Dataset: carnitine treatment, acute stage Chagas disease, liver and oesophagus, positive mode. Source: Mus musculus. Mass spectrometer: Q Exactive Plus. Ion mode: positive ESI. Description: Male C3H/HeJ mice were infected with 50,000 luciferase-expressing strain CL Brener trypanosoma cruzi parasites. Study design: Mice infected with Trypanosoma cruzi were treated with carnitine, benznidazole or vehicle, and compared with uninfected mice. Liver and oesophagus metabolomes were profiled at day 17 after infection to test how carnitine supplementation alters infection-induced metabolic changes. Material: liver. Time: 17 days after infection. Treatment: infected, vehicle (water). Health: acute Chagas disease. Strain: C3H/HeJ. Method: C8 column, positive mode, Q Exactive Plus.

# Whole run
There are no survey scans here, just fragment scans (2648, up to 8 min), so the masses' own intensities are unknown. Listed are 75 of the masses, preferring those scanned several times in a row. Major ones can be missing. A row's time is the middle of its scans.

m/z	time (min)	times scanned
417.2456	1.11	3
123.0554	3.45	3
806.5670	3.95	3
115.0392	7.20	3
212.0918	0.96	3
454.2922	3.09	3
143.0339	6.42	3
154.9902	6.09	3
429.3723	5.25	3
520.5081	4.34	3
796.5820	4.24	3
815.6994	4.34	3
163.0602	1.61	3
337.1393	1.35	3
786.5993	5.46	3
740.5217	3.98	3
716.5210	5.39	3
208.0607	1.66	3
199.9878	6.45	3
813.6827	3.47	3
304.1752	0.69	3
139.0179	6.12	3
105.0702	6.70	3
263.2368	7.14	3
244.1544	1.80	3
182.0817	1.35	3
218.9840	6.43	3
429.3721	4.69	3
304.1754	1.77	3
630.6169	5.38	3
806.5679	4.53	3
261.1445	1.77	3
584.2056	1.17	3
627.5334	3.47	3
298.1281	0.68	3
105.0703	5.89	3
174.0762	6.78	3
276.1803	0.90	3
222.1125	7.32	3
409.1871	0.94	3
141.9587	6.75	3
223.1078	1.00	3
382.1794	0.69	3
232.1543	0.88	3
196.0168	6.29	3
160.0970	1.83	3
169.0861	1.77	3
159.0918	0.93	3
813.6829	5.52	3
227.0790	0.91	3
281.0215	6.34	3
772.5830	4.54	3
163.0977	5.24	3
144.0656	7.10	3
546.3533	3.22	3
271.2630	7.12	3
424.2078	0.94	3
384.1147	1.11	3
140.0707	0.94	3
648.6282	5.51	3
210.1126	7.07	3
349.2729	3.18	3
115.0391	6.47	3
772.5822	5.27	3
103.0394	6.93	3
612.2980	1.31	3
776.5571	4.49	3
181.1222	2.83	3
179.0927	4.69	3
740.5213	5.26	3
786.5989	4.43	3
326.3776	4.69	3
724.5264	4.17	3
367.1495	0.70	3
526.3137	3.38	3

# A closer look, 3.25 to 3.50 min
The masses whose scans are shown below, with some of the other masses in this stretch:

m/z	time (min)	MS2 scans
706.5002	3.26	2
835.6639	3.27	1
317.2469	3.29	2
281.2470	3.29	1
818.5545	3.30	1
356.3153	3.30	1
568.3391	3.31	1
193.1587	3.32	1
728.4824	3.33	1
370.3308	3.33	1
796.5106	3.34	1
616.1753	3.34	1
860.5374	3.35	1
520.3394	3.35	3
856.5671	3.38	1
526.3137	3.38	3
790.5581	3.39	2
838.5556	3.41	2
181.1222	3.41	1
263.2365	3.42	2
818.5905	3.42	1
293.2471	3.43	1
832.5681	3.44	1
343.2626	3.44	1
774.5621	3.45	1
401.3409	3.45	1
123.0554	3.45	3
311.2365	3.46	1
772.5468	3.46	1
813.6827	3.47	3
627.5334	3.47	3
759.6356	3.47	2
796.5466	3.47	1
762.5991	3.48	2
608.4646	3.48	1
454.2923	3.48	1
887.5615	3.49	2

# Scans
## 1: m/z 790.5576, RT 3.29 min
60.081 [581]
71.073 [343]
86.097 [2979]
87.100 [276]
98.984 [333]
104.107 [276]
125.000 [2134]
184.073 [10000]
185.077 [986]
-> Tentatively the lipid PC 34:2;O2 (C42H80NO10P, [M+H]+).
Annotated peaks:
m/z 60.081 C3H10N+
m/z 86.097 C5H12N+
m/z 125.000 C2H6O4P+
m/z 184.073 C5H15NO4P+

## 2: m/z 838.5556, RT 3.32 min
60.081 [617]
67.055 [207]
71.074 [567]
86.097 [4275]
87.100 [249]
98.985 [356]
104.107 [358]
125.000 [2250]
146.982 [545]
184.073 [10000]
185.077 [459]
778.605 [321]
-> Ion formula probably C44H82NNaO10P+. Likely class: Glycerophospholipids. Another ion of the same compound would help confirm this.
Annotated peaks:
m/z 60.081 C3H10N+
m/z 86.097 C5H12N+
m/z 146.982 C2H5NaO4P+

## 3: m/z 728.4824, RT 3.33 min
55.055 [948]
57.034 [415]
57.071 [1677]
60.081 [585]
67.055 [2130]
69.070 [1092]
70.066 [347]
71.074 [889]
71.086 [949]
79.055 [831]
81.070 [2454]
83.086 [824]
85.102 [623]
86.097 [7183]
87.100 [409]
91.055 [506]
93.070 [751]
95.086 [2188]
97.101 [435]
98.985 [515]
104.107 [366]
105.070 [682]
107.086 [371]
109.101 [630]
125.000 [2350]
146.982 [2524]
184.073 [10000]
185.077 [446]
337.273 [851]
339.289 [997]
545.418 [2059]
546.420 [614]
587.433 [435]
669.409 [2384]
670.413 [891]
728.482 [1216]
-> Neutral losses: C3H9N to 669.409. Small ions: 109.101 C8H13+, 105.070 C8H9+, 95.086 C7H11+, 93.070 C7H9+, 91.055 C7H7+, 86.097 C5H12N+, 85.102 C6H13+, 83.086 C6H11+, 81.070 C6H9+, 79.055 C6H7+, 71.086 C5H11+, 69.070 C5H9+, 67.055 C5H7+, 60.081 C3H10N+, 57.071 C4H9+, 55.055 C4H7+. Tentative formulas, best first: C37H72NNaO9P+ 0.17. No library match.

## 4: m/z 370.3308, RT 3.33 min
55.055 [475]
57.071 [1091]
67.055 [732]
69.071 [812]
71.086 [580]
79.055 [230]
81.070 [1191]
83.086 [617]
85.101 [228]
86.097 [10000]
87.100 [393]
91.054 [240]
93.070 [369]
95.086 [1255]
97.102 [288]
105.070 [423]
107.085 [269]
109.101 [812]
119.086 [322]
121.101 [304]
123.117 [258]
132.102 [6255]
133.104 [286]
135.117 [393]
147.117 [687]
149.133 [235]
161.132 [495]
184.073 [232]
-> C22H44NO3+; most likely C22H43NO3 as [M+H]+. No structure assigned. Likely class: Carboxylic acids and derivatives.
Annotated peaks:
m/z 55.055 C4H7+
m/z 57.071 C4H9+
m/z 67.055 C5H7+
m/z 69.071 C5H9+
m/z 71.086 C5H11+
m/z 81.070 C6H9+
m/z 83.086 C6H11+
m/z 86.097 C5H12N+
m/z 95.086 C7H11+
m/z 105.070 C8H9+
m/z 109.101 C8H13+
m/z 132.102 C6H14NO2+
m/z 147.117 C11H15+
m/z 161.132 C12H17+

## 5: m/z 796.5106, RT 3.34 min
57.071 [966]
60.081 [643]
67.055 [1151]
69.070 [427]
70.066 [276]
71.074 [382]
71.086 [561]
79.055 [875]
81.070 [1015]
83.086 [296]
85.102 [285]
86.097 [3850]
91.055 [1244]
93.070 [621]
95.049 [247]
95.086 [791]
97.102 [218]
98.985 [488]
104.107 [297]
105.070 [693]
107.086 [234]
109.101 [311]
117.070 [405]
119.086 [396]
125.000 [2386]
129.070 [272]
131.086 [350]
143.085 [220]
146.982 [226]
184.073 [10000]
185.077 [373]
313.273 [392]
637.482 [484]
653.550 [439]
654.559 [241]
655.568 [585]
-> Small ions: 105.070 C8H9+, 95.086 C7H11+, 93.070 C7H9+, 91.055 C7H7+, 86.097 C5H12N+, 81.070 C6H9+, 79.055 C6H7+, 71.086 C5H11+, 67.055 C5H7+, 60.081 C3H10N+, 57.071 C4H9+. No confident formula. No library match.

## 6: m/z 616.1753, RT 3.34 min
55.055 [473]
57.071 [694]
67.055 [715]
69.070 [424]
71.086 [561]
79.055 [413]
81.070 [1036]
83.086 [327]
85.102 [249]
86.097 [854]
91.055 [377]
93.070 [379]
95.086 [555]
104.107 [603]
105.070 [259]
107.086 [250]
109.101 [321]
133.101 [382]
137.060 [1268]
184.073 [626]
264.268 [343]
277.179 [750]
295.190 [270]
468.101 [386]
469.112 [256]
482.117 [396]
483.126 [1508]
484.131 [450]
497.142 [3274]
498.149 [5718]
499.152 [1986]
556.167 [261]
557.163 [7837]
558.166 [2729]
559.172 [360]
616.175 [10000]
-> Small ions: 104.107 C5H14NO+, 95.086 C7H11+, 86.097 C5H12N+, 81.070 C6H9+, 79.055 C6H7+, 71.086 C5H11+, 69.070 C5H9+, 67.055 C5H7+, 57.071 C4H9+, 55.055 C4H7+. No confident formula. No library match.

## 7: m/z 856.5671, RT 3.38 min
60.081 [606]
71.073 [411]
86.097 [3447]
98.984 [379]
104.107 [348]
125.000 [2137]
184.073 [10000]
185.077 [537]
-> Small ions: 86.097 C5H12N+, 60.081 C3H10N+. No confident formula. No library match.

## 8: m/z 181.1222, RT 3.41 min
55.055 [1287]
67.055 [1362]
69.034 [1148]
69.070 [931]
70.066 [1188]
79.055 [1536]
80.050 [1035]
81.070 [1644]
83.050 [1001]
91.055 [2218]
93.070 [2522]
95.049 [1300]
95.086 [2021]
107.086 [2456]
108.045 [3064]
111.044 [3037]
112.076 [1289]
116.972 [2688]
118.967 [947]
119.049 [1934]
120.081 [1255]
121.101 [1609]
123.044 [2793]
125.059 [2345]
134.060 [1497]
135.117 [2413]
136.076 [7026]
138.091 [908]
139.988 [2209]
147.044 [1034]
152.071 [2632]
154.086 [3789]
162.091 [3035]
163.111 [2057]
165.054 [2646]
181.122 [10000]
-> Neutral losses: H2O to 163.111, CH2O2 to 135.117, C4H8 to 125.059, C2H4O2 to 121.101. Small ions: 135.117 C10H15+, 123.044 C7H7O2+, 121.101 C9H13+, 120.081 C8H10N+, 112.076 C6H10NO+, 111.044 C6H7O2+, 108.045 C6H6NO+, 107.086 C8H11+, 95.086 C7H11+, 95.049 C6H7O+, 93.070 C7H9+, 91.055 C7H7+, 83.050 C5H7O+, 81.070 C6H9+, 79.055 C6H7+, 69.070 C5H9+, 69.034 C4H5O+, 67.055 C5H7+, 55.055 C4H7+. No confident formula. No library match.

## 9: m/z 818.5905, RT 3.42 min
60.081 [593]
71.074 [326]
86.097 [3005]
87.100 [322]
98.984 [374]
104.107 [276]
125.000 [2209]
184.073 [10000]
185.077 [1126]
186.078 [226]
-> Tentatively the lipid PC 36:2;O2 (C44H84NO10P, [M+H]+).
Annotated peaks:
m/z 60.081 C3H10N+
m/z 86.097 C5H12N+
m/z 125.000 C2H6O4P+
m/z 184.073 C5H15NO4P+

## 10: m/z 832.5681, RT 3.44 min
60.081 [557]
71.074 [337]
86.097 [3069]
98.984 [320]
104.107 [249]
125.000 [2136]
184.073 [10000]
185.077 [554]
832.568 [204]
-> Ion formula probably C44H83NO11P+. Likely class: Glycerophospholipids.
Annotated peaks:
m/z 60.081 C3H10N+
m/z 86.097 C5H12N+
m/z 125.000 C2H6O4P+
m/z 184.073 C5H15NO4P+
m/z 832.568 precursor

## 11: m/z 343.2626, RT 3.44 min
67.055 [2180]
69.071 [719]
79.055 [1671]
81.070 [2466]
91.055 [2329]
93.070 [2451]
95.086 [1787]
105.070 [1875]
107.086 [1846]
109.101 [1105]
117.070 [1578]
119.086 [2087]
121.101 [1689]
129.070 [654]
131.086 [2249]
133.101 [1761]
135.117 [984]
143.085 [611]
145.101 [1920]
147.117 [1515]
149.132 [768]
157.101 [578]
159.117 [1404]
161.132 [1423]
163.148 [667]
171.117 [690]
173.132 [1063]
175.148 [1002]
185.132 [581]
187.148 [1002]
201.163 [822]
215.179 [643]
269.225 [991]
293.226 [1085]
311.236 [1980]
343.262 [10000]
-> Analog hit: FA 22:6 | [M+H]+ | delta +14.0157 | +CH2. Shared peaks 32, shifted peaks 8. That gives C23H34O2 ([M+H]+). Suggests one more CH2 (methylated form or homolog). The link is tentative.
Annotated peaks:
m/z 67.055 C5H7+
m/z 69.071 C5H9+
m/z 79.055 C6H7+
m/z 81.070 C6H9+
m/z 91.055 C7H7+
m/z 93.070 C7H9+
m/z 95.086 C7H11+
m/z 105.070 C8H9+
m/z 107.086 C8H11+
m/z 109.101 C8H13+
m/z 117.070 C9H9+
m/z 119.086 C9H11+
m/z 121.101 C9H13+
m/z 129.070 C10H9+
m/z 131.086 C10H11+
m/z 133.101 C10H13+
m/z 135.117 C10H15+
m/z 143.085 C11H11+
m/z 145.101 C11H13+ (loss of C12H22O2)
m/z 147.117 C11H15+ (loss of C12H20O2)
m/z 149.132 C11H17+ (loss of C12H18O2)
m/z 157.101 C12H13+ (loss of C11H22O2)
m/z 159.117 C12H15+ (loss of C11H20O2)
m/z 161.132 C12H17+ (loss of C11H18O2)
m/z 163.148 C12H19+ (loss of C11H16O2)
m/z 171.117 C13H15+ (loss of C10H20O2)
m/z 173.132 C13H17+ (loss of C10H18O2)
m/z 175.148 C13H19+ (loss of C10H16O2)
m/z 185.132 C14H17+ (loss of C9H18O2)
m/z 187.148 C14H19+ (loss of C9H16O2)
m/z 201.163 C15H21+ (loss of C8H14O2)
m/z 215.179 C16H23+ (loss of C7H12O2)
m/z 293.226 C22H29+
m/z 311.236 C22H31O+ (loss of CH4O)
m/z 343.262 precursor

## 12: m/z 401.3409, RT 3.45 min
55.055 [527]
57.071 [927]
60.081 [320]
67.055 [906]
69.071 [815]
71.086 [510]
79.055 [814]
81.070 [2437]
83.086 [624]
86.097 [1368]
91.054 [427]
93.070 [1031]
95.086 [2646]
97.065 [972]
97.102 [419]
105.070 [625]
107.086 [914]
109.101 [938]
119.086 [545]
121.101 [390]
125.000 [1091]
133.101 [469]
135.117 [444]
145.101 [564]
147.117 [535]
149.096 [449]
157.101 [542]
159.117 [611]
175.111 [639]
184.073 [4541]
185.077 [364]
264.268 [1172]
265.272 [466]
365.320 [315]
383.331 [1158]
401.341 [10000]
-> Neutral losses: H2O to 383.331. Small ions: 159.117 C12H15+, 157.101 C12H13+, 147.117 C11H15+, 145.101 C11H13+, 135.117 C10H15+, 133.101 C10H13+, 121.101 C9H13+, 119.086 C9H11+, 109.101 C8H13+, 107.086 C8H11+, 105.070 C8H9+, 97.102 C7H13+, 97.065 C6H9O+, 95.086 C7H11+, 93.070 C7H9+, 91.054 C7H7+, 86.097 C5H12N+, 83.086 C6H11+, 81.070 C6H9+, 79.055 C6H7+, 71.086 C5H11+, 69.071 C5H9+, 67.055 C5H7+, 60.081 C3H10N+, 57.071 C4H9+, 55.055 C4H7+. No confident formula. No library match.

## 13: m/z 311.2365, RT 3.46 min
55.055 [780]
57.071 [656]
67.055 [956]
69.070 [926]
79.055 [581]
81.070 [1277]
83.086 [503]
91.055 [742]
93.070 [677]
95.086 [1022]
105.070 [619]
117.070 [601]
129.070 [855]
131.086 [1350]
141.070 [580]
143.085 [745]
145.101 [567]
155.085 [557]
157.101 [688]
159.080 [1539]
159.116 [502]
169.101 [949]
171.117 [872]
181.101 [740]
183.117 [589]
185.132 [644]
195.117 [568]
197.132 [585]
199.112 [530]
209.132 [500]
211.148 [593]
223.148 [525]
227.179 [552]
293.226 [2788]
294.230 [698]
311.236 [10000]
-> Tentatively the lipid FA 22:6 (C22H32O2, [M+H-H2O]+).
Annotated peaks:
m/z 55.055 C4H7+
m/z 57.071 C4H9+
m/z 67.055 C5H7+
m/z 69.070 C5H9+
m/z 79.055 C6H7+
m/z 81.070 C6H9+
m/z 83.086 C6H11+
m/z 91.055 C7H7+
m/z 93.070 C7H9+
m/z 95.086 C7H11+
m/z 105.070 C8H9+
m/z 117.070 C9H9+ (loss of C13H22O)
m/z 129.070 C10H9+ (loss of C12H22O)
m/z 131.086 C10H11+ (loss of C12H20O)
m/z 141.070 C11H9+ (loss of C11H22O)
m/z 143.085 C11H11+ (loss of C11H20O)
m/z 145.101 C11H13+ (loss of C11H18O)
m/z 155.085 C12H11+ (loss of C10H20O)
m/z 157.101 C12H13+ (loss of C10H18O)
m/z 159.080 C11H11O+ (loss of C11H20)
m/z 159.116 C12H15+ (loss of C10H16O)
m/z 169.101 C13H13+ (loss of C9H18O)
m/z 171.117 C13H15+ (loss of C9H16O)
m/z 181.101 C14H13+ (loss of C8H18O)
m/z 183.117 C14H15+ (loss of C8H16O)
m/z 185.132 C14H17+ (loss of C8H14O)
m/z 195.117 C15H15+ (loss of C7H16O)
m/z 197.132 C15H17+ (loss of C7H14O)
m/z 199.112 C14H15O+ (loss of C8H16)
m/z 209.132 C16H17+ (loss of C6H14O)
m/z 223.148 C17H19+ (loss of C5H12O)
m/z 227.179 C17H23+ (loss of C5H8O)
m/z 293.226 C22H29+ (loss of H2O)
m/z 311.236 precursor

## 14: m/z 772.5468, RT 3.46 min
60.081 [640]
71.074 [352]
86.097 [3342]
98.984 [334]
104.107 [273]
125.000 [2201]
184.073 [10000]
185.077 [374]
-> Elutes with scan 1, and together they fit one molecule, C42H80NO10P, as [M+H]+ there and [M+H-H2O]+ here. From this scan alone: Likely the lipid PC 34:3;O (C42H78NO9P, [M+H]+).
Annotated peaks:
m/z 60.081 C3H10N+
m/z 86.097 C5H12N+
m/z 125.000 C2H6O4P+
m/z 184.073 C5H15NO4P+

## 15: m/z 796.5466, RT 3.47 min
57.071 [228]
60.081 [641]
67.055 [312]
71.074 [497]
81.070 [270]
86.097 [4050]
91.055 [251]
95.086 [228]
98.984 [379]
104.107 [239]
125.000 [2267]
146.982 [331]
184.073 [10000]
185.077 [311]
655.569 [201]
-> Composition C42H80NNaO9P+; not identified further. Likely class: Glycerophospholipids. Another ion of the same compound would help confirm this.
Annotated peaks:
m/z 60.081 C3H10N+
m/z 86.097 C5H12N+

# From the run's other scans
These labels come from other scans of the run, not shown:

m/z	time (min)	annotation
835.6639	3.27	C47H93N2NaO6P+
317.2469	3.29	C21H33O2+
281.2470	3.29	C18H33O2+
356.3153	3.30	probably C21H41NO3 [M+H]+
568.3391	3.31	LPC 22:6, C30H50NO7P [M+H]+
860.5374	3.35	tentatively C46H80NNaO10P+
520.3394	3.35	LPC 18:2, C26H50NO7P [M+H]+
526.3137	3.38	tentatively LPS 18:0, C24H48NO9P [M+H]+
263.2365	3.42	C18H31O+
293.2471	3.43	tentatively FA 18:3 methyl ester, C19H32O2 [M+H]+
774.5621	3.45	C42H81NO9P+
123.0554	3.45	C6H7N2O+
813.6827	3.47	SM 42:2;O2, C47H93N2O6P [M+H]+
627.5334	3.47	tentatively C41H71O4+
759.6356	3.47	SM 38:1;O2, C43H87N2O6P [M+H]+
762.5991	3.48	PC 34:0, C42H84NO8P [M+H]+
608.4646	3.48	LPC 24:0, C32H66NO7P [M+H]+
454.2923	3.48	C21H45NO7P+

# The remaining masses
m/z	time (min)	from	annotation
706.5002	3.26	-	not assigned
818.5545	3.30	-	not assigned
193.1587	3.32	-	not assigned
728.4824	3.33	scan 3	not assigned
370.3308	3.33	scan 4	probably C22H43NO3 [M+H]+
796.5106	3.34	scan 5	not assigned
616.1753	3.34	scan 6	not assigned
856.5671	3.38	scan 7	not assigned
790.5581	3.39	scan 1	tentatively PC 34:2;O2, C42H80NO10P [M+H]+
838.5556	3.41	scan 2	tentatively C44H82NNaO10P+
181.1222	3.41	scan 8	not assigned
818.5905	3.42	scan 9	tentatively PC 36:2;O2, C44H84NO10P [M+H]+
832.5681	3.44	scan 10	tentatively C44H83NO11P+
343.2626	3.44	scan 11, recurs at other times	probably C23H34O2 [M+H]+ (perhaps background, or a peak's tail)
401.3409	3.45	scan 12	not assigned
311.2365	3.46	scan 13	tentatively FA 22:6, C22H32O2 [M+H-H2O]+
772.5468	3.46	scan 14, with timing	likely PC 34:3;O, C42H78NO9P [M+H]+, though it may just be [M+H-H2O]+ of the molecule that gives 790.5581 (tentatively PC 34:2;O2)
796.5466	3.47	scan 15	probably C42H80NNaO9P+
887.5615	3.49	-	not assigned